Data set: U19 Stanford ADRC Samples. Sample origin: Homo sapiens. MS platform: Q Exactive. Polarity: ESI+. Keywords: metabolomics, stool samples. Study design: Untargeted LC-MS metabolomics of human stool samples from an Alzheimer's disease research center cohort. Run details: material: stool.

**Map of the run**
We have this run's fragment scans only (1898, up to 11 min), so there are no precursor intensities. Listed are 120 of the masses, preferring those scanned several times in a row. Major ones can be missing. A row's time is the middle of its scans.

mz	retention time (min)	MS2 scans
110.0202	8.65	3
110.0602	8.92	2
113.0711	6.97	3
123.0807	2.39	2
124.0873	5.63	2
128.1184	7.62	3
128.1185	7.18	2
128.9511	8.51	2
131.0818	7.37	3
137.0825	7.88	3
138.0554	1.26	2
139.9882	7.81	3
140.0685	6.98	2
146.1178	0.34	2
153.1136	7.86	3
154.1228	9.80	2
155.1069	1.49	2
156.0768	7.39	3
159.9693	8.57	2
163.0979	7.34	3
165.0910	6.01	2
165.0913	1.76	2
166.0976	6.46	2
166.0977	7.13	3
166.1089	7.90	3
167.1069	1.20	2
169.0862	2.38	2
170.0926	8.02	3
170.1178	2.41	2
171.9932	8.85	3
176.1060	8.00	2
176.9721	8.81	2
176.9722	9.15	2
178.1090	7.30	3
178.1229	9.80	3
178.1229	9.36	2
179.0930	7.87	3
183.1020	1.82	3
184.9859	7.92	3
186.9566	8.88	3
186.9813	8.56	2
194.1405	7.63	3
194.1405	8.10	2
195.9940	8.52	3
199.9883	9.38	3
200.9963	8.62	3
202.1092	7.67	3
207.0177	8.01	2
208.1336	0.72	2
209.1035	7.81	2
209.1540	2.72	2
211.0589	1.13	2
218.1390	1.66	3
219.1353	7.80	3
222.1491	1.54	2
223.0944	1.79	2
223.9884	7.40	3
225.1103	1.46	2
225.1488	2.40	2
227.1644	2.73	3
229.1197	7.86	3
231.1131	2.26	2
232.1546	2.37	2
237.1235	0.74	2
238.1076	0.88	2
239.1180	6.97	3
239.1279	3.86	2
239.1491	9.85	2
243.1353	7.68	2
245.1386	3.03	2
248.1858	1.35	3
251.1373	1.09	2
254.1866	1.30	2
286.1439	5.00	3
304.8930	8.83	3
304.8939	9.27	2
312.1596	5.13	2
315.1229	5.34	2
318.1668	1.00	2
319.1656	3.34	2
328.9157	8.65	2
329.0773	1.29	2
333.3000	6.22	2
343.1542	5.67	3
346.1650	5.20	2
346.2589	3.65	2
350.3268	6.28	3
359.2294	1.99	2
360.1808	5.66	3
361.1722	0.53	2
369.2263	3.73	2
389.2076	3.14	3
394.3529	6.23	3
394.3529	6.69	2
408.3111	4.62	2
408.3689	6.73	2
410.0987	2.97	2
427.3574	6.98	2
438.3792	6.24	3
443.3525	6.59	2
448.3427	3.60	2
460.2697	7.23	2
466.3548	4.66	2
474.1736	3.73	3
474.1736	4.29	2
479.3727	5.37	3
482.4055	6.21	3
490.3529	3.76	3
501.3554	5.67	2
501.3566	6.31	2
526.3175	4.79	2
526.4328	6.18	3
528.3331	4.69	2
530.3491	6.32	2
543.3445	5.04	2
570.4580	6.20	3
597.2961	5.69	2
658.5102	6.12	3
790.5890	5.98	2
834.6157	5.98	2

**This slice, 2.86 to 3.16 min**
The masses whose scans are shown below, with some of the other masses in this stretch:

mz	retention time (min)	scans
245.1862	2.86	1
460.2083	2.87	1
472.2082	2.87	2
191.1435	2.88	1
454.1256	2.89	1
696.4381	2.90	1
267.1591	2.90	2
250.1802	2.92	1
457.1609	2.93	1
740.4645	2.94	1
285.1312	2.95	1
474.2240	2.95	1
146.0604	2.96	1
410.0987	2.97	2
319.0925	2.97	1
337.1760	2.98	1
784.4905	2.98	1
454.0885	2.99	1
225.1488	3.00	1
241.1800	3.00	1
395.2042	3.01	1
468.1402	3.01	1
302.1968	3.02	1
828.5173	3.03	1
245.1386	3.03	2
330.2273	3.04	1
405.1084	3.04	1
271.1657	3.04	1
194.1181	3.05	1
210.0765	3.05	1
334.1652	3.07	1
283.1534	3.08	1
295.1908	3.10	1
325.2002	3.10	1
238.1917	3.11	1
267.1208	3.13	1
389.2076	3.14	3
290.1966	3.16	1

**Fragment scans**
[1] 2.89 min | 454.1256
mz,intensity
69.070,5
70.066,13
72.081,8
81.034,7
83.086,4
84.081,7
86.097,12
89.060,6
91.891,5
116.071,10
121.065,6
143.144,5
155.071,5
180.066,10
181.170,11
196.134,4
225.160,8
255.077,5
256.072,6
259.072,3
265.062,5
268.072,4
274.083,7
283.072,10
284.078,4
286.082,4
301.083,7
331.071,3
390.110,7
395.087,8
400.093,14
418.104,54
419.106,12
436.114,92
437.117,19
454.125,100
Losses from the precursor: H2O to 436.114, 2 H2O to 418.104, 3 H2O to 400.093. Candidate ion formulas, none certain: C22H20N3O8+ 0.53. Under C22H20N3O8+: peaks explained: 436.114 C22H18N3O7+, 418.104 C22H16N3O6+, 400.093 C22H14N3O5+, 395.087 C20H15N2O7+, 390.110 C21H16N3O5+, 301.083 C15H13N2O5+, 286.082 C14H12N3O4+, 283.072 C15H11N2O4+, 274.083 C13H12N3O4+, 268.072 C14H10N3O3+, 265.062 C15H9N2O3+, 256.072 C13H10N3O3+, 255.077 C14H11N2O3+, 180.066 C9H10NO3+, 155.071 C8H11O3+, 121.065 C8H9O+, 116.071 C5H10NO2+, 89.060 C4H9O2+, 84.081 C5H10N+, 83.086 C6H11+, 81.034 C5H5O+, 72.081 C4H10N+, 70.066 C4H8N+, 69.070 C5H9+. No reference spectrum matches.

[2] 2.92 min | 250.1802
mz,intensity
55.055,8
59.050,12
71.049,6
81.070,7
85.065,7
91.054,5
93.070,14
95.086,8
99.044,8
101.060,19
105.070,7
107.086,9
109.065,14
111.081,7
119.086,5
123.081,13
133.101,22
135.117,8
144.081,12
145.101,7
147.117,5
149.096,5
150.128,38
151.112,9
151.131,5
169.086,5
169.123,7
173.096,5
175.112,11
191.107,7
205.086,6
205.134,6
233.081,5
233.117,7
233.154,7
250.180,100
Composition C15H24NO2+; not identified further.
Annotated peaks:
m/z 250.180 C15H24NO2+ (precursor)
m/z 233.154 C15H21O2+ loss of NH3
m/z 191.107 C12H15O2+ loss of C3H9N
m/z 175.112 C12H15O+ loss of C3H9NO
m/z 173.096 C12H13O+
m/z 169.123 C10H17O2+ loss of C5H7N
m/z 151.112 C10H15O+ loss of C5H9NO
m/z 150.128 C10H16N+
m/z 149.096 C10H13O+
m/z 147.117 C11H15+
m/z 145.101 C11H13+
m/z 135.117 C10H15+
m/z 133.101 C10H13+
m/z 123.081 C8H11O+
m/z 119.086 C9H11+
m/z 111.081 C7H11O+
m/z 109.065 C7H9O+
m/z 107.086 C8H11+
m/z 105.070 C8H9+
m/z 101.060 C5H9O2+
m/z 99.044 C5H7O2+
m/z 95.086 C7H11+
m/z 93.070 C7H9+
m/z 91.054 C7H7+
m/z 85.065 C5H9O+
m/z 81.070 C6H9+
m/z 71.049 C4H7O+
m/z 59.050 C3H7O+
m/z 55.055 C4H7+

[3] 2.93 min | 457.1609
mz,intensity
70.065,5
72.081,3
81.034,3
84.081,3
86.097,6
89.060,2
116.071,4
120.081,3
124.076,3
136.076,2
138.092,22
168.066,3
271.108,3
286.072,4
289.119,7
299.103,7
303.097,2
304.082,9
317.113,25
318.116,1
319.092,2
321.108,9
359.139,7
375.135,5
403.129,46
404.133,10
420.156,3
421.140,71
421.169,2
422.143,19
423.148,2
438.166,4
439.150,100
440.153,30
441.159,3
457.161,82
Formula C23H24N2O8 ([M+H]+), rings plus double bonds: 13. No structure assigned.
Annotated peaks:
m/z 457.161 C23H25N2O8+ (precursor)
m/z 439.150 C23H23N2O7+ loss of H2O
m/z 421.140 C23H21N2O6+ loss of 2 H2O
m/z 403.129 C23H19N2O5+ loss of 3 H2O
m/z 375.135 C22H19N2O4+
m/z 359.139 C22H19N2O3+
m/z 321.108 C15H17N2O6+
m/z 317.113 C16H17N2O5+
m/z 304.082 C15H14NO6+
m/z 299.103 C16H15N2O4+
m/z 289.119 C15H17N2O4+
m/z 138.092 C8H12NO+
m/z 86.097 C5H12N+
m/z 70.065 C4H8N+

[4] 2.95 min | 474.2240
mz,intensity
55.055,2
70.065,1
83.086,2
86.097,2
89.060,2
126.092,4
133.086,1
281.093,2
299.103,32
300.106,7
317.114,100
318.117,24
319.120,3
Composition C24H32N3O7+; not identified further.
Annotated peaks:
m/z 317.114 C16H17N2O5+
m/z 299.103 C16H15N2O4+

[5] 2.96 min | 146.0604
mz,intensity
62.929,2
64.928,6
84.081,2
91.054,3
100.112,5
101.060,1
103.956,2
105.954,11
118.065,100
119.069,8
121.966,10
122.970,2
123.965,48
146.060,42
Composition C9H8NO+; not identified further. Likely class: Indoles and derivatives.
Annotated peaks:
m/z 146.060 C9H8NO+ (precursor)
m/z 118.065 C8H8N+ loss of CO

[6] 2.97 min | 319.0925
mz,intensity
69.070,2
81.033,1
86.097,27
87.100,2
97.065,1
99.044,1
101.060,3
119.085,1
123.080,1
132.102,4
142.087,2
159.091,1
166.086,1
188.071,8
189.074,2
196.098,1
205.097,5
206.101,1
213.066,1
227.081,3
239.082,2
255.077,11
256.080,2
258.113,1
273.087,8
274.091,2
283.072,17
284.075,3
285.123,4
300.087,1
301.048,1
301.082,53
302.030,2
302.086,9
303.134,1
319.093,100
Ion C15H15N2O6+, likely [M+H]+ of C15H14N2O6; structure open.
Annotated peaks:
m/z 319.093 C15H15N2O6+ (precursor)
m/z 301.082 C15H13N2O5+ loss of H2O
m/z 283.072 C15H11N2O4+ loss of 2 H2O
m/z 273.087 C14H13N2O4+ loss of CH2O2
m/z 255.077 C14H11N2O3+ loss of CH2O2 + H2O
m/z 227.081 C13H11N2O2+ loss of C2H4O4
m/z 205.097 C11H13N2O2+
m/z 188.071 C11H10NO2+
m/z 101.060 C5H9O2+

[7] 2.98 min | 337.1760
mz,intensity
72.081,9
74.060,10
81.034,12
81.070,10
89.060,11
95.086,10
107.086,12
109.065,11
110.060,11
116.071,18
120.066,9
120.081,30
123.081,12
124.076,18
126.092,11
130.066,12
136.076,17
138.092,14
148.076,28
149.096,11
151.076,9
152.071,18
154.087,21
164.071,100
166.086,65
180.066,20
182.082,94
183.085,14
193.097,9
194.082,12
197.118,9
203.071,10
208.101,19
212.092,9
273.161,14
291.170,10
Ion C17H25N2O5+, likely [M+H]+ of C17H24N2O5; structure open.
Annotated peaks:
m/z 291.170 C16H23N2O3+ loss of CH2O2
m/z 273.161 C16H21N2O2+ loss of CH2O2 + H2O
m/z 212.092 C10H14NO4+
m/z 208.101 C14H12N2+•
m/z 203.071 C12H11O3+
m/z 197.118 C11H17O3+
m/z 194.082 C10H12NO3+
m/z 193.097 C10H13N2O2+
m/z 182.082 C9H12NO3+
m/z 180.066 C9H10NO3+
m/z 166.086 C9H12NO2+
m/z 164.071 C9H10NO2+
m/z 154.087 C8H12NO2+
m/z 152.071 C8H10NO2+
m/z 151.076 C9H11O2+
m/z 149.096 C10H13O+
m/z 148.076 C9H10NO+
m/z 138.092 C8H12NO+
m/z 136.076 C8H10NO+
m/z 130.066 C9H8N+
m/z 126.092 C7H12NO+
m/z 124.076 C7H10NO+
m/z 123.081 C8H11O+
m/z 120.081 C8H10N+
m/z 120.066 C4H10NO3+
m/z 116.071 C5H10NO2+
m/z 110.060 C6H8NO+
m/z 109.065 C7H9O+
m/z 107.086 C8H11+
m/z 95.086 C7H11+
m/z 81.070 C6H9+
m/z 81.034 C5H5O+
m/z 74.060 C3H8NO+
m/z 72.081 C4H10N+

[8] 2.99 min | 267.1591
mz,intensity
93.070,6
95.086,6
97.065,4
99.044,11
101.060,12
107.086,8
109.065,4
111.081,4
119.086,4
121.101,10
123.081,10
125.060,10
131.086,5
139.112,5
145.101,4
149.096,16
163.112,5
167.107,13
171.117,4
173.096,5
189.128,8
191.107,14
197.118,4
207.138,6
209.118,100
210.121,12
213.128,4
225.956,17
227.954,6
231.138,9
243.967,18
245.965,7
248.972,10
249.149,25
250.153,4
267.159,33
Composition C15H23O4+; not identified further.
Annotated peaks:
m/z 267.159 C15H23O4+ (precursor)
m/z 249.149 C15H21O3+ loss of H2O
m/z 231.138 C15H19O2+ loss of 2 H2O
m/z 209.118 C12H17O3+ loss of C3H6O
m/z 207.138 C13H19O2+ loss of C2H4O2
m/z 191.107 C12H15O2+ loss of C3H8O2
m/z 189.128 C13H17O+ loss of C2H6O3
m/z 173.096 C12H13O+
m/z 167.107 C10H15O2+
m/z 163.112 C11H15O+
m/z 149.096 C10H13O+
m/z 145.101 C11H13+
m/z 139.112 C9H15O+
m/z 131.086 C10H11+
m/z 125.060 C7H9O2+
m/z 123.081 C8H11O+
m/z 121.101 C9H13+
m/z 111.081 C7H11O+
m/z 107.086 C8H11+
m/z 101.060 C5H9O2+
m/z 99.044 C5H7O2+
m/z 97.065 C6H9O+
m/z 95.086 C7H11+
m/z 93.070 C7H9+

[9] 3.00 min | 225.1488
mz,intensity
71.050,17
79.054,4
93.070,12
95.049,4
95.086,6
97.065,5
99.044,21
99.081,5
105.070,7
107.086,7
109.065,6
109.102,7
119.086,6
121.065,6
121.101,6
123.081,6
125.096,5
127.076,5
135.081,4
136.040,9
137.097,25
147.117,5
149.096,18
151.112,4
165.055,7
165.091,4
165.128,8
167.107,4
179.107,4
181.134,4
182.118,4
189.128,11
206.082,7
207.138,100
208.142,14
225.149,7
Ion C13H21O3+, likely [M+H]+ of C13H20O3; structure open.
Annotated peaks:
m/z 225.149 C13H21O3+ (precursor)
m/z 207.138 C13H19O2+ loss of H2O
m/z 189.128 C13H17O+ loss of 2 H2O
m/z 167.107 C10H15O2+ loss of C3H6O
m/z 165.128 C11H17O+ loss of C2H4O2
m/z 151.112 C10H15O+ loss of C3H6O2
m/z 149.096 C10H13O+ loss of C3H8O2
m/z 147.117 C11H15+ loss of C2H6O3
m/z 137.097 C9H13O+ loss of C4H8O2
m/z 127.076 C7H11O2+ loss of C6H10O
m/z 125.096 C8H13O+
m/z 123.081 C8H11O+
m/z 121.101 C9H13+
m/z 121.065 C8H9O+
m/z 119.086 C9H11+
m/z 109.102 C8H13+
m/z 109.065 C7H9O+
m/z 107.086 C8H11+
m/z 105.070 C8H9+
m/z 99.081 C6H11O+
m/z 99.044 C5H7O2+
m/z 97.065 C6H9O+
m/z 95.086 C7H11+
m/z 95.049 C6H7O+
m/z 93.070 C7H9+
m/z 71.050 C4H7O+

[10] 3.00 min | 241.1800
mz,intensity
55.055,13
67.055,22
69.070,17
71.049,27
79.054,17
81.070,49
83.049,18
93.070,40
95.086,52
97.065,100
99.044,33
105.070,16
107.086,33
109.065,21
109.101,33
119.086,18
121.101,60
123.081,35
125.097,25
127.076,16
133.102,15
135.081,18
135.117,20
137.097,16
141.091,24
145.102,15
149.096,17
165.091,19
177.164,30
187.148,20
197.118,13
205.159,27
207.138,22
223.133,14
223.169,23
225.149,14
Composition C14H25O3+; not identified further.
Annotated peaks:
m/z 225.149 C13H21O3+ loss of CH4
m/z 223.169 C14H23O2+ loss of H2O
m/z 207.138 C13H19O2+
m/z 205.159 C14H21O+ loss of 2 H2O
m/z 197.118 C11H17O3+ loss of C3H8
m/z 187.148 C14H19+ loss of 3 H2O
m/z 177.164 C13H21+ loss of CH2O2 + H2O
m/z 145.102 C11H13+
m/z 141.091 C8H13O2+
m/z 137.097 C9H13O+
m/z 135.117 C10H15+
m/z 127.076 C7H11O2+
m/z 125.097 C8H13O+
m/z 123.081 C8H11O+
m/z 121.101 C9H13+
m/z 119.086 C9H11+
m/z 109.101 C8H13+
m/z 109.065 C7H9O+
m/z 107.086 C8H11+
m/z 105.070 C8H9+
m/z 99.044 C5H7O2+
m/z 97.065 C6H9O+
m/z 95.086 C7H11+
m/z 93.070 C7H9+
m/z 83.049 C5H7O+
m/z 81.070 C6H9+
m/z 79.054 C6H7+
m/z 71.049 C4H7O+
m/z 69.070 C5H9+
m/z 67.055 C5H7+
m/z 55.055 C4H7+

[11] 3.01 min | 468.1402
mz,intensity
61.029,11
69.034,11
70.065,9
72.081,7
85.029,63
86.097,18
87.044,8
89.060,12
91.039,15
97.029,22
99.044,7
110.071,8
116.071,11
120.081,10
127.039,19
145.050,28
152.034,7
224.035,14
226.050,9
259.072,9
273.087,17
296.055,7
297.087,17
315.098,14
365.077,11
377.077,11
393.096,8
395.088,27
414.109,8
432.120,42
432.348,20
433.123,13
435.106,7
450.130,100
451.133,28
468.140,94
Losses from the precursor: H2O to 450.130, 2 H2O to 432.120, C3H9NO2 to 377.077. Candidate ion formulas, none certain: C23H22N3O8+ 0.88. The first would be C23H21N3O8 as [M+H]+. Under C23H22N3O8+: assigned product ions: 450.130 C23H20N3O7+, 432.120 C23H18N3O6+, 414.109 C23H16N3O5+, 395.088 C20H15N2O7+, 377.077 C20H13N2O6+, 365.077 C19H13N2O6+, 315.098 C16H15N2O5+, 297.087 C16H13N2O4+, 296.055 C16H10NO5+, 273.087 C14H13N2O4+, 259.072 C13H11N2O4+, 226.050 C13H8NO3+, 152.034 C7H6NO3+, 145.050 C6H9O4+, 127.039 C6H7O3+, 120.081 C8H10N+, 116.071 C5H10NO2+, 110.071 C5H8N3+, 99.044 C5H7O2+, 97.029 C5H5O2+, 91.039 C3H7O3+, 89.060 C4H9O2+, 87.044 C4H7O2+, 86.097 C5H12N+, 85.029 C4H5O2+, 72.081 C4H10N+, 70.065 C4H8N+, 69.034 C4H5O+, 61.029 C2H5O2+. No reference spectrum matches.

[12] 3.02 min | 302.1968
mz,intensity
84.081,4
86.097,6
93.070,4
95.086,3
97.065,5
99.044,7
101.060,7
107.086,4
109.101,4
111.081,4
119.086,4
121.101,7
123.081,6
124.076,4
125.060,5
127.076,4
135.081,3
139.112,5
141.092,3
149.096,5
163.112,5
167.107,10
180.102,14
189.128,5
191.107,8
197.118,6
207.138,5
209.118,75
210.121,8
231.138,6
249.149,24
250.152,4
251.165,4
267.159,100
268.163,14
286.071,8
Ion C15H28NO5+, likely [M+NH4]+ of C15H24O5; structure open.
Annotated peaks:
m/z 267.159 C15H23O4+ loss of H2O + NH3
m/z 249.149 C15H21O3+ loss of 2 H2O + NH3
m/z 231.138 C15H19O2+
m/z 209.118 C12H17O3+
m/z 207.138 C13H19O2+
m/z 197.118 C11H17O3+
m/z 191.107 C12H15O2+
m/z 189.128 C13H17O+
m/z 167.107 C10H15O2+
m/z 163.112 C11H15O+
m/z 149.096 C10H13O+
m/z 139.112 C9H15O+
m/z 125.060 C7H9O2+
m/z 123.081 C8H11O+
m/z 121.101 C9H13+
m/z 111.081 C7H11O+
m/z 107.086 C8H11+
m/z 101.060 C5H9O2+
m/z 99.044 C5H7O2+
m/z 97.065 C6H9O+

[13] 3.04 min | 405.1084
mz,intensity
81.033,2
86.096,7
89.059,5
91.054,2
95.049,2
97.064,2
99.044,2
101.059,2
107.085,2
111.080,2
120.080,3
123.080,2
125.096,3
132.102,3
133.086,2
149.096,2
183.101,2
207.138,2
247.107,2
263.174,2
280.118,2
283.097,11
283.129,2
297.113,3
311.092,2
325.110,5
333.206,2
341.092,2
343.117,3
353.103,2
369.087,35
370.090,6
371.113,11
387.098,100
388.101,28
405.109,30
Ion C22H17N2O6+, likely [M+H]+ of C22H16N2O6; structure open.
Annotated peaks:
m/z 405.109 C22H17N2O6+ (precursor)
m/z 387.098 C22H15N2O5+ loss of H2O
m/z 369.087 C22H13N2O4+ loss of 2 H2O

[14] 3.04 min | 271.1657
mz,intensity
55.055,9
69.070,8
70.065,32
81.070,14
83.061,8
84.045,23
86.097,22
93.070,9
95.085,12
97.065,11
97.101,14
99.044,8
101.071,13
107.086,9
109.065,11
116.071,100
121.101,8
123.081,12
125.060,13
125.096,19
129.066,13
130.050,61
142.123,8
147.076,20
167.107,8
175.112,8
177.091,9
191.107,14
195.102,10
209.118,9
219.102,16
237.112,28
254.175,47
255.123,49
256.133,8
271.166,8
By mass alone: 147.076 C5H11N2O3+, 142.123 C8H16NO+, 130.050 C5H8NO3+, 129.066 C5H9N2O2+, 125.096 C8H13O+, 125.060 C7H9O2+, 123.081 C8H11O+, 121.101 C9H13+, 116.071 C5H10NO2+, 109.065 C7H9O+, 107.086 C8H11+, 101.071 C4H9N2O+, 99.044 C5H7O2+, 97.101 C7H13+, 97.065 C6H9O+, 95.085 C7H11+, 93.070 C7H9+, 86.097 C5H12N+, 84.045 C4H6NO+, 83.061 C4H7N2+, 81.070 C6H9+, 70.065 C4H8N+, 69.070 C5H9+, 55.055 C4H7+. Commonly read as 86.097 (leucine or isoleucine immonium), 84.045 (glutamate or glutamine fragment), 70.065 (proline immonium), though other structures fit. No formula scored well. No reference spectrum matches.

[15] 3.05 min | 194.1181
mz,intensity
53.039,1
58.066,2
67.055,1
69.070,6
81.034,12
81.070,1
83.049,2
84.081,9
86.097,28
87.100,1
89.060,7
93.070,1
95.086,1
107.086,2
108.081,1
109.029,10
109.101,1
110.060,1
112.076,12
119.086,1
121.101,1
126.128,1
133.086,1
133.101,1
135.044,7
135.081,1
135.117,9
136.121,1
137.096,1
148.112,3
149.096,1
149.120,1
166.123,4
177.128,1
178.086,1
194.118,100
Composition C11H16NO2+; not identified further.
Annotated peaks:
m/z 194.118 C11H16NO2+ (precursor)
m/z 166.123 C10H16NO+ loss of CO
m/z 149.096 C10H13O+ loss of CH3NO
m/z 148.112 C10H14N+ loss of CH2O2
m/z 137.096 C9H13O+ loss of C2H3NO
m/z 135.117 C10H15+ loss of CHNO2
m/z 135.081 C9H11O+ loss of C2H5NO
m/z 135.044 C8H7O2+ loss of C3H9N
m/z 121.101 C9H13+ loss of C2H3NO2
m/z 119.086 C9H11+ loss of C2H5NO2
m/z 112.076 C6H10NO+ loss of C5H6O
m/z 110.060 C6H8NO+ loss of C5H8O
m/z 109.029 C6H5O2+ loss of C5H11N
m/z 108.081 C7H10N+ loss of C4H6O2
m/z 107.086 C8H11+ loss of C3H5NO2
m/z 95.086 C7H11+ loss of C4H5NO2
m/z 93.070 C7H9+
m/z 86.097 C5H12N+
m/z 84.081 C5H10N+
m/z 83.049 C5H7O+
m/z 81.070 C6H9+
m/z 81.034 C5H5O+
m/z 69.070 C5H9+
m/z 67.055 C5H7+
m/z 58.066 C3H8N+
m/z 53.039 C4H5+
Ranked candidates for C11H15NO2 [M+H]+:
2-(furan-2-yl)-1-piperidin-1-ylethanone, O=C(Cc1ccco1)N1CCCCC1 45%
none of these 55%

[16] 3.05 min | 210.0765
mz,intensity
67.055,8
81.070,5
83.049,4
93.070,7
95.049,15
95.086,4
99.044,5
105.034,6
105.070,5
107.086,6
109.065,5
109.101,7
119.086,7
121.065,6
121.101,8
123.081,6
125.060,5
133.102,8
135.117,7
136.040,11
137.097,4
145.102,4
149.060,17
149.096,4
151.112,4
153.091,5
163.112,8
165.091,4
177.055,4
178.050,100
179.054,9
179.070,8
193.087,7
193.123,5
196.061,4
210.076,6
Ion C10H12NO4+, likely [M+H]+ of C10H11NO4; structure open.
Annotated peaks:
m/z 210.076 C10H12NO4+ (precursor)
m/z 178.050 C9H8NO3+ loss of CH4O
m/z 149.060 C9H9O2+ loss of CH3NO2
m/z 136.040 C7H6NO2+ loss of C3H6O2
m/z 125.060 C7H9O2+ loss of C3H3NO2
m/z 123.081 C8H11O+ loss of C2HNO3
m/z 121.065 C8H9O+ loss of C2H3NO3
m/z 119.086 C9H11+ loss of CHNO4
m/z 109.065 C7H9O+
m/z 107.086 C8H11+
m/z 105.070 C8H9+
m/z 105.034 C7H5O+
m/z 99.044 C5H7O2+
m/z 95.086 C7H11+
m/z 95.049 C6H7O+
m/z 93.070 C7H9+
m/z 81.070 C6H9+
m/z 67.055 C5H7+

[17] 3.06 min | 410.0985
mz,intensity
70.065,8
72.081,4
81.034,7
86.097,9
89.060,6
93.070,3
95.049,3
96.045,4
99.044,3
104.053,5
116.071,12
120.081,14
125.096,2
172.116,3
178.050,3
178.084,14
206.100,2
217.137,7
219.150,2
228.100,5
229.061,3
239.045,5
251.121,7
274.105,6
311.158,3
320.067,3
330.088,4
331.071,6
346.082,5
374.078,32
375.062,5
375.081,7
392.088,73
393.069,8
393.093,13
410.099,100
Formula only (level 4): C20H15N3O7, [M+H]+.
Annotated peaks:
m/z 410.099 C20H16N3O7+ (precursor)
m/z 392.088 C20H14N3O6+ loss of H2O
m/z 375.062 C20H11N2O6+ loss of H2O + NH3
m/z 374.078 C20H12N3O5+ loss of 2 H2O
m/z 346.082 C19H12N3O4+ loss of CH2O2 + H2O
m/z 331.071 C19H11N2O4+ loss of CH5NO3
m/z 330.088 C19H12N3O3+ loss of CH4O4
m/z 239.045 C13H7N2O3+
m/z 229.061 C12H9N2O3+
m/z 178.050 C9H8NO3+
m/z 120.081 C8H10N+
m/z 96.045 C5H6NO+
m/z 81.034 C5H5O+
m/z 70.065 C4H8N+

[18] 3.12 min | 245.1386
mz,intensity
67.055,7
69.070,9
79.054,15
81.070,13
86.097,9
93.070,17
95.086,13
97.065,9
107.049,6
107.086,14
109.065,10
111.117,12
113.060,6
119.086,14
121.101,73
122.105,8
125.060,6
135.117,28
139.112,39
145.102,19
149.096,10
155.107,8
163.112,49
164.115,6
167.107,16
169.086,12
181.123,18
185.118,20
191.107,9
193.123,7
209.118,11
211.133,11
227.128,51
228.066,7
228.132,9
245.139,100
Level 4: C12H21O5+.
Annotated peaks:
m/z 245.139 C12H21O5+ (precursor)
m/z 227.128 C12H19O4+ loss of H2O
m/z 209.118 C12H17O3+ loss of 2 H2O
m/z 191.107 C12H15O2+ loss of 3 H2O
m/z 185.118 C10H17O3+ loss of C2H4O2
m/z 181.123 C11H17O2+ loss of CH2O2 + H2O
m/z 169.086 C9H13O3+ loss of C3H8O2
m/z 167.107 C10H15O2+ loss of C2H6O3
m/z 163.112 C11H15O+
m/z 155.107 C9H15O2+ loss of C3H6O3
m/z 149.096 C10H13O+
m/z 145.102 C11H13+
m/z 139.112 C9H15O+
m/z 135.117 C10H15+
m/z 125.060 C7H9O2+
m/z 121.101 C9H13+
m/z 119.086 C9H11+
m/z 113.060 C6H9O2+
m/z 111.117 C8H15+
m/z 109.065 C7H9O+
m/z 107.086 C8H11+
m/z 107.049 C7H7O+
m/z 97.065 C6H9O+
m/z 95.086 C7H11+
m/z 93.070 C7H9+
m/z 81.070 C6H9+
m/z 79.054 C6H7+
m/z 69.070 C5H9+
m/z 67.055 C5H7+

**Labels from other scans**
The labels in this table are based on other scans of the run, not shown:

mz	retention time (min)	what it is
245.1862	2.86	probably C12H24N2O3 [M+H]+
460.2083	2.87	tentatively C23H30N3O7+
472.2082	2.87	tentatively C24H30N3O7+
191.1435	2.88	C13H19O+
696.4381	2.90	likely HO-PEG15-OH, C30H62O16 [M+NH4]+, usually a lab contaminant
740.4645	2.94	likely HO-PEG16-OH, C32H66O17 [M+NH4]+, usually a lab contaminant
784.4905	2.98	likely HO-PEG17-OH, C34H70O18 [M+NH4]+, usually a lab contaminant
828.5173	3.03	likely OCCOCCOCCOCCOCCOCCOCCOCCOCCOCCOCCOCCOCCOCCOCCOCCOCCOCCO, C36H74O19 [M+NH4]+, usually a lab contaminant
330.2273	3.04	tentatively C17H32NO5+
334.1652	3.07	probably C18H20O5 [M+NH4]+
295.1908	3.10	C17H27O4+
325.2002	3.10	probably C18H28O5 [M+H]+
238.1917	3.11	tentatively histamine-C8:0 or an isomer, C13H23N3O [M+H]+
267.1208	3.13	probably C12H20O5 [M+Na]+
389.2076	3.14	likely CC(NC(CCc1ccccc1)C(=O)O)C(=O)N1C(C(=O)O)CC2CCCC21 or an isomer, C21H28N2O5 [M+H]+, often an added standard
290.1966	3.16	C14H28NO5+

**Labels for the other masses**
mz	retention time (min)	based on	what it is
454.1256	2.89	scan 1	unassigned
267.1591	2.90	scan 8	C15H23O4+
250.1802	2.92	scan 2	C15H24NO2+
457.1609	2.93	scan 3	probably C23H24N2O8 [M+H]+
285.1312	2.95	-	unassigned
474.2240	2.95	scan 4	C24H32N3O7+
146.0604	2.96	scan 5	C9H8NO+
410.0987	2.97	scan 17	probably C20H15N3O7 [M+H]+
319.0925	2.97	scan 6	probably C15H14N2O6 [M+H]+
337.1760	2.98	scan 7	probably C17H24N2O5 [M+H]+
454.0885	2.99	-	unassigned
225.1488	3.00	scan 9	probably C13H20O3 [M+H]+
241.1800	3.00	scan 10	C14H25O3+
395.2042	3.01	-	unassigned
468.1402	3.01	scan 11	unassigned
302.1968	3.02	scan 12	probably C15H24O5 [M+NH4]+
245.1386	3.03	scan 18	C12H21O5+
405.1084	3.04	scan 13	probably C22H16N2O6 [M+H]+
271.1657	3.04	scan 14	unassigned
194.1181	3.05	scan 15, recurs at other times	C11H16NO2+ (perhaps background, or a peak's tail)
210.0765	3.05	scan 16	probably C10H11NO4 [M+H]+
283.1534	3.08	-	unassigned